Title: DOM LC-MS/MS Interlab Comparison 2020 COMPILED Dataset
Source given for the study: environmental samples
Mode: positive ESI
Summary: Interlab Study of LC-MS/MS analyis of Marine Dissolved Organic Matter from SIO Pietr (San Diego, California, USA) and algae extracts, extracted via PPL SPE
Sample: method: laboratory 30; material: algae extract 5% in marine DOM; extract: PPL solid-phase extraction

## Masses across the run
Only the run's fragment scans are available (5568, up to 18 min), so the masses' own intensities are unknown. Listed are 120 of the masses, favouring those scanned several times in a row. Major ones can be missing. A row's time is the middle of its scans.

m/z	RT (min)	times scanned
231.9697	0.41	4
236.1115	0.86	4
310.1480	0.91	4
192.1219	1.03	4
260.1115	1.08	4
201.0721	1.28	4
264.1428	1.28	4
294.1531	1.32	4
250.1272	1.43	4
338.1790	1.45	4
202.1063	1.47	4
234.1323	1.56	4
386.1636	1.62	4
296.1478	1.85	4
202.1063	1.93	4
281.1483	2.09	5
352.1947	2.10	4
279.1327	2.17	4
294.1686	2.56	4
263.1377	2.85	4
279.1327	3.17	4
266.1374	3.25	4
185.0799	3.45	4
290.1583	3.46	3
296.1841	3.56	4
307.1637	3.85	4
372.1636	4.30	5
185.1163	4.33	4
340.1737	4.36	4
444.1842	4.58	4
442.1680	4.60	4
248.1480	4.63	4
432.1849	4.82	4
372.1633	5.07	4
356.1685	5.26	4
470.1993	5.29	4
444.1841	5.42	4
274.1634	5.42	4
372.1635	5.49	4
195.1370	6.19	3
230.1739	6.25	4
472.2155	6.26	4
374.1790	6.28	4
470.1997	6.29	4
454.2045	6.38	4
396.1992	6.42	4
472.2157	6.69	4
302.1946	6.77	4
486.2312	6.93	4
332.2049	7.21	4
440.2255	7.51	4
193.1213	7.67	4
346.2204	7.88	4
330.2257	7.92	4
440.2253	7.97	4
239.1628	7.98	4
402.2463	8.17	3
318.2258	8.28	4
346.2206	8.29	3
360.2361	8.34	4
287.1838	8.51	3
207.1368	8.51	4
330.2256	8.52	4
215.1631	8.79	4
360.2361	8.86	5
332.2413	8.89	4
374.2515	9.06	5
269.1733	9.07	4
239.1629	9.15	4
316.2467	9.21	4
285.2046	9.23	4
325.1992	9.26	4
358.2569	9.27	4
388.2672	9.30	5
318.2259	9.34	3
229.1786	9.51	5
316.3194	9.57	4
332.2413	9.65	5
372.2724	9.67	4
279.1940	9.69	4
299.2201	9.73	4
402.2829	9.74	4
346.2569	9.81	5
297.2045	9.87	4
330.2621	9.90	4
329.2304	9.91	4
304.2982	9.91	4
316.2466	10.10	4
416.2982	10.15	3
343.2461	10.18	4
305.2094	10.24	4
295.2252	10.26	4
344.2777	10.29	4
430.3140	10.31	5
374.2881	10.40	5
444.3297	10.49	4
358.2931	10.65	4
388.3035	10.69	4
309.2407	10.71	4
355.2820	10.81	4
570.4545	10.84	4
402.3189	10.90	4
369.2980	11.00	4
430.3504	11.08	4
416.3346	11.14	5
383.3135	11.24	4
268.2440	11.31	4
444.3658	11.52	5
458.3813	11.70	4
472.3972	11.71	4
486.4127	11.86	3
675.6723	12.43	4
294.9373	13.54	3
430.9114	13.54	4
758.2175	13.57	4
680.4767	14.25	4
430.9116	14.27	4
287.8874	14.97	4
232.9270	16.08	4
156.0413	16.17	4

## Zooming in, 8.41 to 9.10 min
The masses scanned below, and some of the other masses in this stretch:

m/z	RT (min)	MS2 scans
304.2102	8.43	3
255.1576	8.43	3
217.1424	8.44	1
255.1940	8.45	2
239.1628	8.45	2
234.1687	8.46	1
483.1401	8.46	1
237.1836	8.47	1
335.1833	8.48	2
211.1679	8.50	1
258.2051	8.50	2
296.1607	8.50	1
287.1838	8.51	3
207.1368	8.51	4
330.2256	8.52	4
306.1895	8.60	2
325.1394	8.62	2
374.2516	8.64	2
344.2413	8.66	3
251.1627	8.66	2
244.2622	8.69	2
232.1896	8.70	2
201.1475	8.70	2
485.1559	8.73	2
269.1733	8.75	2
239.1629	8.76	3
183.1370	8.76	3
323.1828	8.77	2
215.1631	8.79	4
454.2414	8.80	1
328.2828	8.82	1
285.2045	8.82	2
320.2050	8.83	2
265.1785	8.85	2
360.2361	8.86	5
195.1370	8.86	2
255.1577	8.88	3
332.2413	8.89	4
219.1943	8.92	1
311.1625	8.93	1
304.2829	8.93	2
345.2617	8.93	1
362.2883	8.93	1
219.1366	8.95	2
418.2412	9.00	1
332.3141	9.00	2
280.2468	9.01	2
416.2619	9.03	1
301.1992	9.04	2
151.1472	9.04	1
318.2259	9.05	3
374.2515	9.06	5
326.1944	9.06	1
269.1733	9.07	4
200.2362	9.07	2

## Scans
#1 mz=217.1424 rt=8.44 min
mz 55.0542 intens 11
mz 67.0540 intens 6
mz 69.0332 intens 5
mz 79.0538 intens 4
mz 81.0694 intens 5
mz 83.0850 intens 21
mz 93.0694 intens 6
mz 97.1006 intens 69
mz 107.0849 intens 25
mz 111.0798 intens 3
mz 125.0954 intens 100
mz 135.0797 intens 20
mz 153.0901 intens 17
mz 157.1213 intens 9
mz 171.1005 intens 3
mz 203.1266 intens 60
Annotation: Likely Dimethyl azelate, COC(=O)CCCCCCCC(=O)OC (C11H20O4, [M+H]+). Confidence 0.71. Class: Fatty Acyls.
Peaks:
  55.0542 C4H7+
  67.0540 C5H7+
  69.0332 C4H5O+
  79.0538 C6H7+
  81.0694 C6H9+
  83.0850 C6H11+
  93.0694 C7H9+
  97.1006 C7H13+
  107.0849 C8H11+
  125.0954 C8H13O+ (C3H8O3 lost)
  135.0797 C9H11O+
  153.0901 C9H13O2+
  157.1213 C9H17O2+ (piece *CCCCCCCC(=O)OC)
  203.1266 C10H19O4+ (CH2 lost)
Structure candidates for C11H20O4 [M+H]+, most likely first:
  Dimethyl azelate, COC(=O)CCCCCCCC(=O)OC 71%
  10-Methoxy-10-oxodecanoic acid, COC(=O)CCCCCCCCC(=O)O 4%
  something else 25%

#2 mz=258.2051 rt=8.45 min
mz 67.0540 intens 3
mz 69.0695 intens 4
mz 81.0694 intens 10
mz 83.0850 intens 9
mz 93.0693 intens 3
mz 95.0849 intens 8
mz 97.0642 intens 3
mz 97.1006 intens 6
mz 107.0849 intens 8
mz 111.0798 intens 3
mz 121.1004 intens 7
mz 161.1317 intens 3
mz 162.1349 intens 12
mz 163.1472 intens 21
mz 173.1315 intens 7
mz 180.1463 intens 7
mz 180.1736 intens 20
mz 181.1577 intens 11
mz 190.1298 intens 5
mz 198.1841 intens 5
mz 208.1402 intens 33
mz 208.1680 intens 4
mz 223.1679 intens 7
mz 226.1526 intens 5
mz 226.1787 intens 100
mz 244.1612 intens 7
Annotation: C14H28NO3+; most likely C14H27NO3 as [M+H]+. No structure assigned. Confidence 0.87.
Peaks:
  81.0694 C6H9+
  83.0850 C6H11+
  95.0849 C7H11+
  97.1006 C7H13+
  107.0849 C8H11+
  121.1004 C9H13+
  163.1472 C12H19+
  173.1315 C13H17+
  180.1736 C12H22N+ (C2H6O3 lost)
  181.1577 C12H21O+ (C2H7NO2 lost)
  198.1841 C12H24NO+ (C2H4O2 lost)
  223.1679 C14H23O2+ (H2O + NH3 lost)
  226.1787 C13H24NO2+ (CH4O lost)

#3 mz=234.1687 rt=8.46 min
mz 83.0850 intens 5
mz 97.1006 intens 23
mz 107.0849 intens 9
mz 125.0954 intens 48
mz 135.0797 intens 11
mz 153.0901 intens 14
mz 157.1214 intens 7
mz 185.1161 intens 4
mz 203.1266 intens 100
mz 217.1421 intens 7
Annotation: Comes out with scan 1, and together they fit one molecule, C11H20O4, as [M+H]+ there and [M+NH4]+ here. Tentatively Dimethyl azelate, COC(=O)CCCCCCCC(=O)OC or a related isomer (C11H20O4, [M+NH4]+). Confidence 0.51. Class: Fatty Acyls.
Peaks:
  83.0850 C6H11+
  97.1006 C7H13+
  107.0849 C8H11+
  125.0954 C8H13O+
  135.0797 C9H11O+
  153.0901 C9H13O2+
  157.1214 C9H17O2+ (C2H7NO2 lost)
  185.1161 C10H17O3+
  203.1266 C10H19O4+ (CH5N lost)
  217.1421 C11H21O4+ (NH3 lost)
Structure candidates for C11H20O4 [M+NH4]+, most likely first:
  Dimethyl azelate, COC(=O)CCCCCCCC(=O)OC 32%
  10-Methoxy-10-oxodecanoic acid, COC(=O)CCCCCCCCC(=O)O 6%
  something else 62%

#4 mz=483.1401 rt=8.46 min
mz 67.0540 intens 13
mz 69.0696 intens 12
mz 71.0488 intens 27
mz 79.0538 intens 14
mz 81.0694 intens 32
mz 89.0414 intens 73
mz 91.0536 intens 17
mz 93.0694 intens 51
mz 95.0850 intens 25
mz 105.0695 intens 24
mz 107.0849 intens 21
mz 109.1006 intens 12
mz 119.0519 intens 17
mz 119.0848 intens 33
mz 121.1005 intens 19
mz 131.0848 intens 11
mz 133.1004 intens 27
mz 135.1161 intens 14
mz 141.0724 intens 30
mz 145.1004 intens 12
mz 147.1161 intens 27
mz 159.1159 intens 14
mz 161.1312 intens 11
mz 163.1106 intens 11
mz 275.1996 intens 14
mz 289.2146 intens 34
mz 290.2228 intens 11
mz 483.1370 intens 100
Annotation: Low-mass fragments fit 163.1106 C11H15O+, 161.1312 C12H17+, 159.1159 C12H15+, 147.1161 C11H15+, 145.1004 C11H13+, 135.1161 C10H15+, 133.1004 C10H13+, 131.0848 C10H11+, 121.1005 C9H13+, 119.0848 C9H11+, 109.1006 C8H13+, 107.0849 C8H11+, 105.0695 C8H9+, 95.0850 C7H11+, 93.0694 C7H9+, 91.0536 C7H7+, 81.0694 C6H9+, 79.0538 C6H7+, 71.0488 C4H7O+, 69.0696 C5H9+, 67.0540 C5H7+. No confident formula. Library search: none.

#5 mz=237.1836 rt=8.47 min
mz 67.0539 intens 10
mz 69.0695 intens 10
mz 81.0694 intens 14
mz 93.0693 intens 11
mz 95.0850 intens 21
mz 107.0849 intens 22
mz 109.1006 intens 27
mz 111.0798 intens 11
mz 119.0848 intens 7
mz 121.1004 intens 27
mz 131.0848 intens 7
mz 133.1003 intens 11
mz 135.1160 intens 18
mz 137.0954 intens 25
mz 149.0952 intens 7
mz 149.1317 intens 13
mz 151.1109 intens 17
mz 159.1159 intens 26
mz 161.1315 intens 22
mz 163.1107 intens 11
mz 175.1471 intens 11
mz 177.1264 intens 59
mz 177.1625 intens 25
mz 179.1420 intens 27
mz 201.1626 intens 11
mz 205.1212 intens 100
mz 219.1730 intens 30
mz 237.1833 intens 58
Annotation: Ion formula C15H25O2+; adduct and structure open. Confidence 1.00.
Peaks:
  67.0539 C5H7+
  69.0695 C5H9+
  81.0694 C6H9+
  93.0693 C7H9+
  95.0850 C7H11+
  107.0849 C8H11+
  109.1006 C8H13+
  111.0798 C7H11O+
  119.0848 C9H11+
  121.1004 C9H13+
  133.1003 C10H13+
  135.1160 C10H15+
  137.0954 C9H13O+
  149.0952 C10H13O+ (C5H12O lost)
  149.1317 C11H17+ (C4H8O2 lost)
  151.1109 C10H15O+ (C5H10O lost)
  159.1159 C12H15+
  161.1315 C12H17+ (C3H8O2 lost)
  163.1107 C11H15O+ (C4H10O lost)
  175.1471 C13H19+ (C2H6O2 lost)
  177.1264 C12H17O+ (C3H8O lost)
  177.1625 C13H21+ (C2H4O2 lost)
  179.1420 C12H19O+ (C3H6O lost)
  201.1626 C15H21+ (2 H2O lost)
  219.1730 C15H23O+ (H2O lost)
  237.1833 C15H25O2+ precursor

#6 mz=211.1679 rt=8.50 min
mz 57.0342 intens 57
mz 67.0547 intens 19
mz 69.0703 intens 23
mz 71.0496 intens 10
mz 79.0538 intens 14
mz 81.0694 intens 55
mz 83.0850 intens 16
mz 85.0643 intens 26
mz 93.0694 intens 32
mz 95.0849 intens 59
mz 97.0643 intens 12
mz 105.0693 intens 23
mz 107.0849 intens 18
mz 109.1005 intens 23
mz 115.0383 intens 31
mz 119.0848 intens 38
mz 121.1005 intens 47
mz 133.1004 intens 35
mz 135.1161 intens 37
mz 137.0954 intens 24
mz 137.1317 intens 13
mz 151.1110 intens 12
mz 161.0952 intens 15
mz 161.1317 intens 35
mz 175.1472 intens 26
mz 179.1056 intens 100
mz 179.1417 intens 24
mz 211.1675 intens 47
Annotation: Ion formula C13H23O2+; adduct and structure open. Confidence 1.00.
Peaks:
  57.0342 C3H5O+
  67.0547 C5H7+
  69.0703 C5H9+
  71.0496 C4H7O+
  79.0538 C6H7+
  81.0694 C6H9+
  83.0850 C6H11+
  85.0643 C5H9O+
  93.0694 C7H9+
  95.0849 C7H11+
  97.0643 C6H9O+
  105.0693 C8H9+
  107.0849 C8H11+
  109.1005 C8H13+
  121.1005 C9H13+ (C4H10O2 lost)
  133.1004 C10H13+
  135.1161 C10H15+ (C3H8O2 lost)
  137.0954 C9H13O+ (C4H10O lost)
  137.1317 C10H17+ (C3H6O2 lost)
  151.1110 C10H15O+ (C3H8O lost)
  161.1317 C12H17+
  175.1472 C13H19+ (2 H2O lost)
  179.1417 C12H19O+ (CH4O lost)
  211.1675 C13H23O2+ precursor

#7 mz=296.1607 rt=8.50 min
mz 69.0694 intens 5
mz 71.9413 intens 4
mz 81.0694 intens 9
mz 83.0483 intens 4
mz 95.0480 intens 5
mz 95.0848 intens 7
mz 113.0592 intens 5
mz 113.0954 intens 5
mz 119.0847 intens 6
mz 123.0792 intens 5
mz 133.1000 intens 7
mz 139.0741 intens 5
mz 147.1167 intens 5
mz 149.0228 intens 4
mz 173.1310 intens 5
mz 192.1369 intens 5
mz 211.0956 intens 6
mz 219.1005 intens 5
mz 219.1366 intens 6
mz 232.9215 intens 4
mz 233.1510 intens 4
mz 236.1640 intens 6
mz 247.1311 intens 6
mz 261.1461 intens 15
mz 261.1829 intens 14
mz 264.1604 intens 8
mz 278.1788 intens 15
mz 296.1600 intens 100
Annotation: Appears at about the same time as scan 2, and the two masses fit one molecule, C14H27NO3, as [M+H]+ there and [M+K]+ here. Without that clue: Ion formula probably C13H27ClNO4+. This ion alone may not settle the call. Confidence 0.73.
Peaks:
  69.0694 C5H9+
  81.0694 C6H9+
  83.0483 C5H7O+
  95.0480 C6H7O+
  95.0848 C7H11+
  113.0592 C6H9O2+
  113.0954 C7H13O+
  119.0847 C9H11+
  123.0792 C8H11O+
  133.1000 C10H13+
  139.0741 C8H11O2+
  147.1167 C11H15+
  192.1369 C12H18NO+
  296.1600 C13H27ClNO4+ precursor

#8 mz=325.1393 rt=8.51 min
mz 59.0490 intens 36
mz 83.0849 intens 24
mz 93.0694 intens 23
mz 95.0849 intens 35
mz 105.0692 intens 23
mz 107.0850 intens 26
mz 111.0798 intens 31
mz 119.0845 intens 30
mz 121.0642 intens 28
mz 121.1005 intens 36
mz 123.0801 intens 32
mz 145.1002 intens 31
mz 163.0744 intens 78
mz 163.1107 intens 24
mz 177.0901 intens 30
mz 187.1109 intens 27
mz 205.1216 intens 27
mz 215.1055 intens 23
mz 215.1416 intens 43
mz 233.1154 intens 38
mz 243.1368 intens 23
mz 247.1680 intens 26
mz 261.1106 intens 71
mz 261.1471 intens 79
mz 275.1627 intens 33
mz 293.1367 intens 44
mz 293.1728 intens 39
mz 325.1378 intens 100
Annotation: Ion formula C15H26KO5+; adduct and structure open. This ion alone may not settle the call. Confidence 0.96.
Peaks:
  59.0490 C3H7O+
  83.0849 C6H11+
  93.0694 C7H9+
  95.0849 C7H11+
  105.0692 C8H9+
  107.0850 C8H11+
  111.0798 C7H11O+
  119.0845 C9H11+
  121.0642 C8H9O+
  121.1005 C9H13+
  123.0801 C8H11O+
  145.1002 C11H13+
  163.0744 C10H11O2+
  163.1107 C11H15O+
  177.0901 C11H13O2+
  187.1109 C13H15O+
  205.1216 C13H17O2+
  215.1416 C15H19O+
  325.1378 C15H26KO5+ precursor

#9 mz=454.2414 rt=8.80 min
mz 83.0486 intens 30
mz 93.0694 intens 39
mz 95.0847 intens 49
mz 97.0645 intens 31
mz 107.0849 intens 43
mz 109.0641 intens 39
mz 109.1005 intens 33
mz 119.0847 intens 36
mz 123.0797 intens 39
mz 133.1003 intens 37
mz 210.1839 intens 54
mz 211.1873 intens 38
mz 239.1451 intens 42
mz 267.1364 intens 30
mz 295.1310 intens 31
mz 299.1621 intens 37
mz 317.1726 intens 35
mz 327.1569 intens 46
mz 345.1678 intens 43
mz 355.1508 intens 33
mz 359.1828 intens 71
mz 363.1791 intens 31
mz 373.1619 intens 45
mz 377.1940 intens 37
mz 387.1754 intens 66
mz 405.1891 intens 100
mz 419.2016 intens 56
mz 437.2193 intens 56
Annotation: Ion formula C23H36NO8+; adduct and structure open. Confidence 1.00.
Peaks:
  83.0486 C5H7O+
  93.0694 C7H9+
  95.0847 C7H11+
  97.0645 C6H9O+
  107.0849 C8H11+
  109.0641 C7H9O+
  109.1005 C8H13+
  119.0847 C9H11+
  123.0797 C8H11O+
  133.1003 C10H13+
  210.1839 C13H24NO+
  317.1726 C19H25O4+
  327.1569 C20H23O4+
  345.1678 C20H25O5+
  359.1828 C21H27O5+
  363.1791 C20H27O6+ (C3H9NO2 lost)
  373.1619 C21H25O6+
  377.1940 C21H29O6+ (C2H7NO2 lost)
  405.1891 C22H29O7+

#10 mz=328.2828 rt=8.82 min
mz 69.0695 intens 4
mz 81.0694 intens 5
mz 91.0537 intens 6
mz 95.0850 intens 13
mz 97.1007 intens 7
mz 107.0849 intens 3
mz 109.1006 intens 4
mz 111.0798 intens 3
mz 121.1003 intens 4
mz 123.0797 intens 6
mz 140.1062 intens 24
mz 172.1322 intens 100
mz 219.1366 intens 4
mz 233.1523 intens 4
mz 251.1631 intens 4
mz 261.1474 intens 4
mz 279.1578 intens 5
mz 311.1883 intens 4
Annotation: Ion formula C19H38NO3+; adduct and structure open. Confidence 1.00.
Peaks:
  81.0694 C6H9+
  91.0537 C7H7+
  95.0850 C7H11+
  97.1007 C7H13+
  109.1006 C8H13+
  123.0797 C8H11O+
  140.1062 C8H14NO+
  172.1322 C9H18NO2+

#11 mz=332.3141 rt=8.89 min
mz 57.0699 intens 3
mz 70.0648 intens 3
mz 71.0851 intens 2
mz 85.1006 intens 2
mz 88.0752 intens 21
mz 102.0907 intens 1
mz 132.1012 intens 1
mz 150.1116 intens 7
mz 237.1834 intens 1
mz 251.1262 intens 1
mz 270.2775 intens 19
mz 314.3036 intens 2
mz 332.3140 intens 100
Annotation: Ion formula C19H42NO3+; adduct and structure open. Confidence 0.99.
Peaks:
  57.0699 C4H9+
  70.0648 C4H8N+
  71.0851 C5H11+
  85.1006 C6H13+
  88.0752 C4H10NO+
  102.0907 C5H12NO+
  132.1012 C6H14NO2+
  150.1116 C6H16NO3+
  270.2775 C17H36NO+ (C2H6O2 lost)
  314.3036 C19H40NO2+ (H2O lost)
  332.3140 C19H42NO3+ precursor

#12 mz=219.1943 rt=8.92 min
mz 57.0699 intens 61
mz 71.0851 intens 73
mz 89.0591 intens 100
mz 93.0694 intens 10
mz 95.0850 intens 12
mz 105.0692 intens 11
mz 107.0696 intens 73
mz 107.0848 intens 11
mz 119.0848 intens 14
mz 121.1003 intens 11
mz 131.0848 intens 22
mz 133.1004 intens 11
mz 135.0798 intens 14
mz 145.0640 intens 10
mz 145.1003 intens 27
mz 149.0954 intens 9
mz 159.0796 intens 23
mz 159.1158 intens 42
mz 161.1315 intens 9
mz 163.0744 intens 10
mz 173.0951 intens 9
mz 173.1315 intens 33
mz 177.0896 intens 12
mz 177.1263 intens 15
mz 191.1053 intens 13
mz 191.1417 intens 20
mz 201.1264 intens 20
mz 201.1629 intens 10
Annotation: C12H27O3+; most likely C12H26O3 as [M+H]+. No structure assigned. Confidence 0.98.
Peaks:
  57.0699 C4H9+
  71.0851 C5H11+
  93.0694 C7H9+
  95.0850 C7H11+
  107.0696 C4H11O3+
  107.0848 C8H11+
  121.1003 C9H13+

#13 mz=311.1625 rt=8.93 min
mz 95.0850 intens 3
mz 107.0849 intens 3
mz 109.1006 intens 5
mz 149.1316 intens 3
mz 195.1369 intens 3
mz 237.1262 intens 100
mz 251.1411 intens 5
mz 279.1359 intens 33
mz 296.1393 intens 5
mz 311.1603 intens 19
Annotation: Ion formula C20H23O3+; adduct and structure open. Confidence 1.00.
Peaks:
  109.1006 C8H13+
  237.1262 C17H17O+ (C3H6O2 lost)
  251.1411 C18H19O+ (C2H4O2 lost)
  279.1359 C19H19O2+ (CH4O lost)
  311.1603 C20H23O3+ precursor

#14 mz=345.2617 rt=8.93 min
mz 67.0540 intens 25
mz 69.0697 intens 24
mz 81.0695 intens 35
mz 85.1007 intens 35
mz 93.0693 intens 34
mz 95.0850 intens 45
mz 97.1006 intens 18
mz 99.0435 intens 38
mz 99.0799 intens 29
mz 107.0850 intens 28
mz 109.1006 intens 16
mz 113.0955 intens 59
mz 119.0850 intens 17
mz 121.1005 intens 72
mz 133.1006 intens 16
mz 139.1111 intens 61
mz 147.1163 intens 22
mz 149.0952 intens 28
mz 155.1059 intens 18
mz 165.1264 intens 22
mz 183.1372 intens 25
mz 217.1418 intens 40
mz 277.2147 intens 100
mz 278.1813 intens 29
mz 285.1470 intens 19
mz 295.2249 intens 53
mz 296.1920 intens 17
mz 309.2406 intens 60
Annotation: Tentatively the lipid FA 18:1;O3 methyl ester (C19H36O5, [M+H]+). Confidence 0.52.
Peaks:
  67.0540 C5H7+
  69.0697 C5H9+
  81.0695 C6H9+
  85.1007 C6H13+
  93.0693 C7H9+
  95.0850 C7H11+
  97.1006 C7H13+
  99.0435 C5H7O2+
  99.0799 C6H11O+
  107.0850 C8H11+
  109.1006 C8H13+
  113.0955 C7H13O+
  119.0850 C9H11+
  121.1005 C9H13+
  133.1006 C10H13+
  139.1111 C9H15O+
  147.1163 C11H15+
  149.0952 C10H13O+
  155.1059 C9H15O2+
  165.1264 C11H17O+
  183.1372 C11H19O2+
  217.1418 C11H21O4+
  277.2147 C18H29O2+
  295.2249 C18H31O3+
  309.2406 C19H33O3+ (2 H2O lost)

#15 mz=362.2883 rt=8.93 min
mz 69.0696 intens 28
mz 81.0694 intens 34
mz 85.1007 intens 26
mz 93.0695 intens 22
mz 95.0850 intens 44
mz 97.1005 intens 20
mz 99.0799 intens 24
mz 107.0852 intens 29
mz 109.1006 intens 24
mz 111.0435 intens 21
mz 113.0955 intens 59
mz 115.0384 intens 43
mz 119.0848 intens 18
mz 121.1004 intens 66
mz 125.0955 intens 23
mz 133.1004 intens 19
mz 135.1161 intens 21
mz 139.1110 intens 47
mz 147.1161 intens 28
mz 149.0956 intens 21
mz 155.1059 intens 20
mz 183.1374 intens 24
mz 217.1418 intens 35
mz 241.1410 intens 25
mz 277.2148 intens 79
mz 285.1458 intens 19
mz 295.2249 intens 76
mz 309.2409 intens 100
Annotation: Appears at about the same time as scan 14, and the two masses fit one molecule, C19H36O5, as [M+H]+ there and [M+NH4]+ here. That would make the ion C19H40NO5+.
Peaks:
  69.0696 C5H9+
  81.0694 C6H9+
  85.1007 C6H13+
  93.0695 C7H9+
  95.0850 C7H11+
  97.1005 C7H13+
  99.0799 C6H11O+
  107.0852 C8H11+
  109.1006 C8H13+
  111.0435 C6H7O2+
  113.0955 C7H13O+
  115.0384 C5H7O3+
  119.0848 C9H11+
  121.1004 C9H13+
  125.0955 C8H13O+
  133.1004 C10H13+
  135.1161 C10H15+
  139.1110 C9H15O+
  147.1161 C11H15+
  149.0956 C10H13O+
  155.1059 C9H15O2+
  183.1374 C11H19O2+
  217.1418 C11H21O4+
  277.2148 C18H29O2+
  295.2249 C18H31O3+
  309.2409 C19H33O3+ (2 H2O + NH3 lost)

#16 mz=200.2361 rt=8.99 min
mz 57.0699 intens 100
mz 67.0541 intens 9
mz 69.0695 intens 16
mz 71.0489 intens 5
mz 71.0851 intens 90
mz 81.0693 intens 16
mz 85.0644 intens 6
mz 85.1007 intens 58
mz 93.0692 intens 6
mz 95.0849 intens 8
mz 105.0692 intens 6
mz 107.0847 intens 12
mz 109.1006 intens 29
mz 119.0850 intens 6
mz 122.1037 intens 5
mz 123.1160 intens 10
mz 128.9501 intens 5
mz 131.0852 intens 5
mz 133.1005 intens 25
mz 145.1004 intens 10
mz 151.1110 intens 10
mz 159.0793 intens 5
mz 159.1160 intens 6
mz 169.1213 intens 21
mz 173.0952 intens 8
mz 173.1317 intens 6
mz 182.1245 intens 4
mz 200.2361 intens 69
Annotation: Ion formula C13H30N+; adduct and structure open. Confidence 0.99.
Peaks:
  57.0699 C4H9+
  69.0695 C5H9+
  71.0851 C5H11+
  85.1007 C6H13+
  200.2361 C13H30N+ precursor

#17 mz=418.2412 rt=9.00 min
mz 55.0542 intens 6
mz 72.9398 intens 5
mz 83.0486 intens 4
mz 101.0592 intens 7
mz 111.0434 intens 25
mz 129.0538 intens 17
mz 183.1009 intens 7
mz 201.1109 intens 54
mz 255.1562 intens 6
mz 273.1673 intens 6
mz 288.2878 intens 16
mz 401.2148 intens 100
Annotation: Ion formula C20H36NO8+; adduct and structure open. Confidence 1.00. Class: Carboxylic acids and derivatives.
Peaks:
  55.0542 C4H7+
  101.0592 C5H9O2+
  111.0434 C6H7O2+
  129.0538 C6H9O3+
  183.1009 C10H15O3+
  201.1109 C10H17O4+
  273.1673 C14H25O5+
  401.2148 C20H33O8+ (NH3 lost)

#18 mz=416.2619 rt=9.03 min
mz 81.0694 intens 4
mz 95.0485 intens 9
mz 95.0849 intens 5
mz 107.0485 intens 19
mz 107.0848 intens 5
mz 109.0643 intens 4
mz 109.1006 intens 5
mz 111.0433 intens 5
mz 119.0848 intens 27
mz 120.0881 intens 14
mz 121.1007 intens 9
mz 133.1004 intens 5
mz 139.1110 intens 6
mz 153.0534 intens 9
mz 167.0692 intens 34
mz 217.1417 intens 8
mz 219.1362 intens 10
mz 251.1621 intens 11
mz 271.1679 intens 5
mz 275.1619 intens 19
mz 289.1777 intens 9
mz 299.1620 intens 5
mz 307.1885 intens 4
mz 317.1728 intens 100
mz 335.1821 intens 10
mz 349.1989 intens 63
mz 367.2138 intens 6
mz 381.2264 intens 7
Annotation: C21H38NO7+; most likely C21H34O7 as [M+NH4]+. No structure assigned. Confidence 0.96.
Peaks:
  81.0694 C6H9+
  95.0485 C6H7O+
  95.0849 C7H11+
  107.0485 C7H7O+
  107.0848 C8H11+
  109.0643 C7H9O+
  109.1006 C8H13+
  111.0433 C6H7O2+
  119.0848 C9H11+
  121.1007 C9H13+
  133.1004 C10H13+
  139.1110 C9H15O+
  153.0534 C8H9O3+
  167.0692 C9H11O3+
  217.1417 C11H21O4+
  219.1362 C14H19O2+
  251.1621 C15H23O3+
  271.1679 C18H23O2+
  289.1777 C18H25O3+
  299.1620 C19H23O3+
  307.1885 C18H27O4+
  317.1728 C19H25O4+
  349.1989 C20H29O5+

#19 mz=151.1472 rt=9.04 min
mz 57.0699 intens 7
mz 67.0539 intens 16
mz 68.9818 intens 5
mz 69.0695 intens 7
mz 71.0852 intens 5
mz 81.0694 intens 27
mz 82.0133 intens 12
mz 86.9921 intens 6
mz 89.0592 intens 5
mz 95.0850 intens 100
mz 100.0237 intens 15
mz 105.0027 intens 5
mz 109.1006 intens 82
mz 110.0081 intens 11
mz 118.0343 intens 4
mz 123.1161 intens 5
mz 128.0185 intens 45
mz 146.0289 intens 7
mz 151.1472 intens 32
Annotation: Ion formula C11H19+; adduct and structure open. Confidence 1.00.
Peaks:
  57.0699 C4H9+ (C7H10 lost)
  67.0539 C5H7+ (C6H12 lost)
  69.0695 C5H9+ (C6H10 lost)
  71.0852 C5H11+ (C6H8 lost)
  81.0694 C6H9+ (C5H10 lost)
  95.0850 C7H11+ (C4H8 lost)
  109.1006 C8H13+ (C3H6 lost)
  123.1161 C9H15+ (C2H4 lost)
  151.1472 C11H19+ precursor

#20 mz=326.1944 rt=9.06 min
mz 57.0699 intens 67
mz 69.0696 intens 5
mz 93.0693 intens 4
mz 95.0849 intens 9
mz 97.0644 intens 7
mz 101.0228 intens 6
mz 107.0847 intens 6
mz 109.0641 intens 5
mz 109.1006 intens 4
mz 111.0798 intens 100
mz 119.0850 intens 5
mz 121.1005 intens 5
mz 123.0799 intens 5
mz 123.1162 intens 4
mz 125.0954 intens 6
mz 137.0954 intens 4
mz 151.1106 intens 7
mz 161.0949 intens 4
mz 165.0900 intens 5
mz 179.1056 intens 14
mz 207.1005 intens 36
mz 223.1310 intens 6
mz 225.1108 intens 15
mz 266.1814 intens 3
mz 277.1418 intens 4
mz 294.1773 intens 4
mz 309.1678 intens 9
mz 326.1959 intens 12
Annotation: Ion formula probably C17H28NO5+. Confidence 0.88.
Peaks:
  57.0699 C4H9+
  69.0696 C5H9+
  93.0693 C7H9+
  95.0849 C7H11+
  97.0644 C6H9O+
  101.0228 C4H5O3+
  107.0847 C8H11+
  109.0641 C7H9O+
  109.1006 C8H13+
  111.0798 C7H11O+
  119.0850 C9H11+
  121.1005 C9H13+
  123.0799 C8H11O+
  123.1162 C9H15+
  125.0954 C8H13O+
  137.0954 C9H13O+
  151.1106 C10H15O+
  161.0949 C11H13O+
  165.0900 C10H13O2+
  179.1056 C11H15O2+
  207.1005 C12H15O3+
  223.1310 C13H19O3+
  225.1108 C12H17O4+
  309.1678 C17H25O5+ (NH3 lost)
  326.1959 C17H28NO5+ precursor

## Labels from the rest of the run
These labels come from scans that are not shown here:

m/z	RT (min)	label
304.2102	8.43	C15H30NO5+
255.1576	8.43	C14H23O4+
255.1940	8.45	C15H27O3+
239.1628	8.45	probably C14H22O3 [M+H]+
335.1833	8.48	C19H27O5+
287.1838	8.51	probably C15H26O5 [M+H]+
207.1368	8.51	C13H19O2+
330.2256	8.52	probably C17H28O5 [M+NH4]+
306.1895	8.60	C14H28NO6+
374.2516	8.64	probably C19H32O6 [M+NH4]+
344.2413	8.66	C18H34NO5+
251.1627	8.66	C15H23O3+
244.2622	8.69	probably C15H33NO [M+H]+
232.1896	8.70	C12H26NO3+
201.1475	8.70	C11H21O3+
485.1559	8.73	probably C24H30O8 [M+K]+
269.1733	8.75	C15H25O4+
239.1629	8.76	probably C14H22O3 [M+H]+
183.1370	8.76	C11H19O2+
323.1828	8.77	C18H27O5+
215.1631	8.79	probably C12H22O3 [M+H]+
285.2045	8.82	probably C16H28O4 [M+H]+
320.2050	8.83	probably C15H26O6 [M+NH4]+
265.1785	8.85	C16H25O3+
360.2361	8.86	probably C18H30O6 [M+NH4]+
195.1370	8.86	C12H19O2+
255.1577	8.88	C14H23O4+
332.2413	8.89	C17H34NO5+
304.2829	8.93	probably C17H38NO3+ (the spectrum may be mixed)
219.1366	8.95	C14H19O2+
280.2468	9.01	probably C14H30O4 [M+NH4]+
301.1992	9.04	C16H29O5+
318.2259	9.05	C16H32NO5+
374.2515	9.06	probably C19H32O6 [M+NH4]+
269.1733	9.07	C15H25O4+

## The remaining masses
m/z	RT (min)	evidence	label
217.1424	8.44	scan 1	likely Dimethyl azelate, C11H20O4 [M+H]+
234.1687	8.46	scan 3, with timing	probably [M+NH4]+ of the molecule that gives 217.1424 (likely Dimethyl azelate)
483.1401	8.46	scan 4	unassigned
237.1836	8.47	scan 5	C15H25O2+
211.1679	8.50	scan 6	C13H23O2+
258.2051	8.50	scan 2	probably C14H27NO3 [M+H]+
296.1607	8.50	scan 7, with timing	tentatively C13H27ClNO4+, though it may just be [M+K]+ of the molecule that gives 258.2051 (C14H27NO3)
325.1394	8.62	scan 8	probably C15H26KO5+
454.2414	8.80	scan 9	C23H36NO8+
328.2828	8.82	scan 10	C19H38NO3+
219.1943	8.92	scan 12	probably C12H26O3 [M+H]+
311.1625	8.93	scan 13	C20H23O3+
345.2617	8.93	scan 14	tentatively FA 18:1;O3 methyl ester, C19H36O5 [M+H]+
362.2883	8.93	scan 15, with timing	probably [M+NH4]+ of the molecule that gives 345.2617 (tentatively FA 18:1;O3 methyl ester)
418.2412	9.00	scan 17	C20H36NO8+
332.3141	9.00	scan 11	C19H42NO3+
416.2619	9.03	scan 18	probably C21H34O7 [M+NH4]+
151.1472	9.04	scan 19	C11H19+
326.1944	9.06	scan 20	tentatively C17H28NO5+
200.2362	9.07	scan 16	C13H30N+

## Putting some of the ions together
- At 8.44 min, 2 masses probably come from one molecule, likely Dimethyl azelate (C11H20O4): 217.1424 [M+H]+ and 234.1687 [M+NH4]+.
- At 8.93 min, 2 masses probably come from one molecule, tentatively FA 18:1;O3 methyl ester (C19H36O5): 345.2617 [M+H]+ and 362.2883 [M+NH4]+.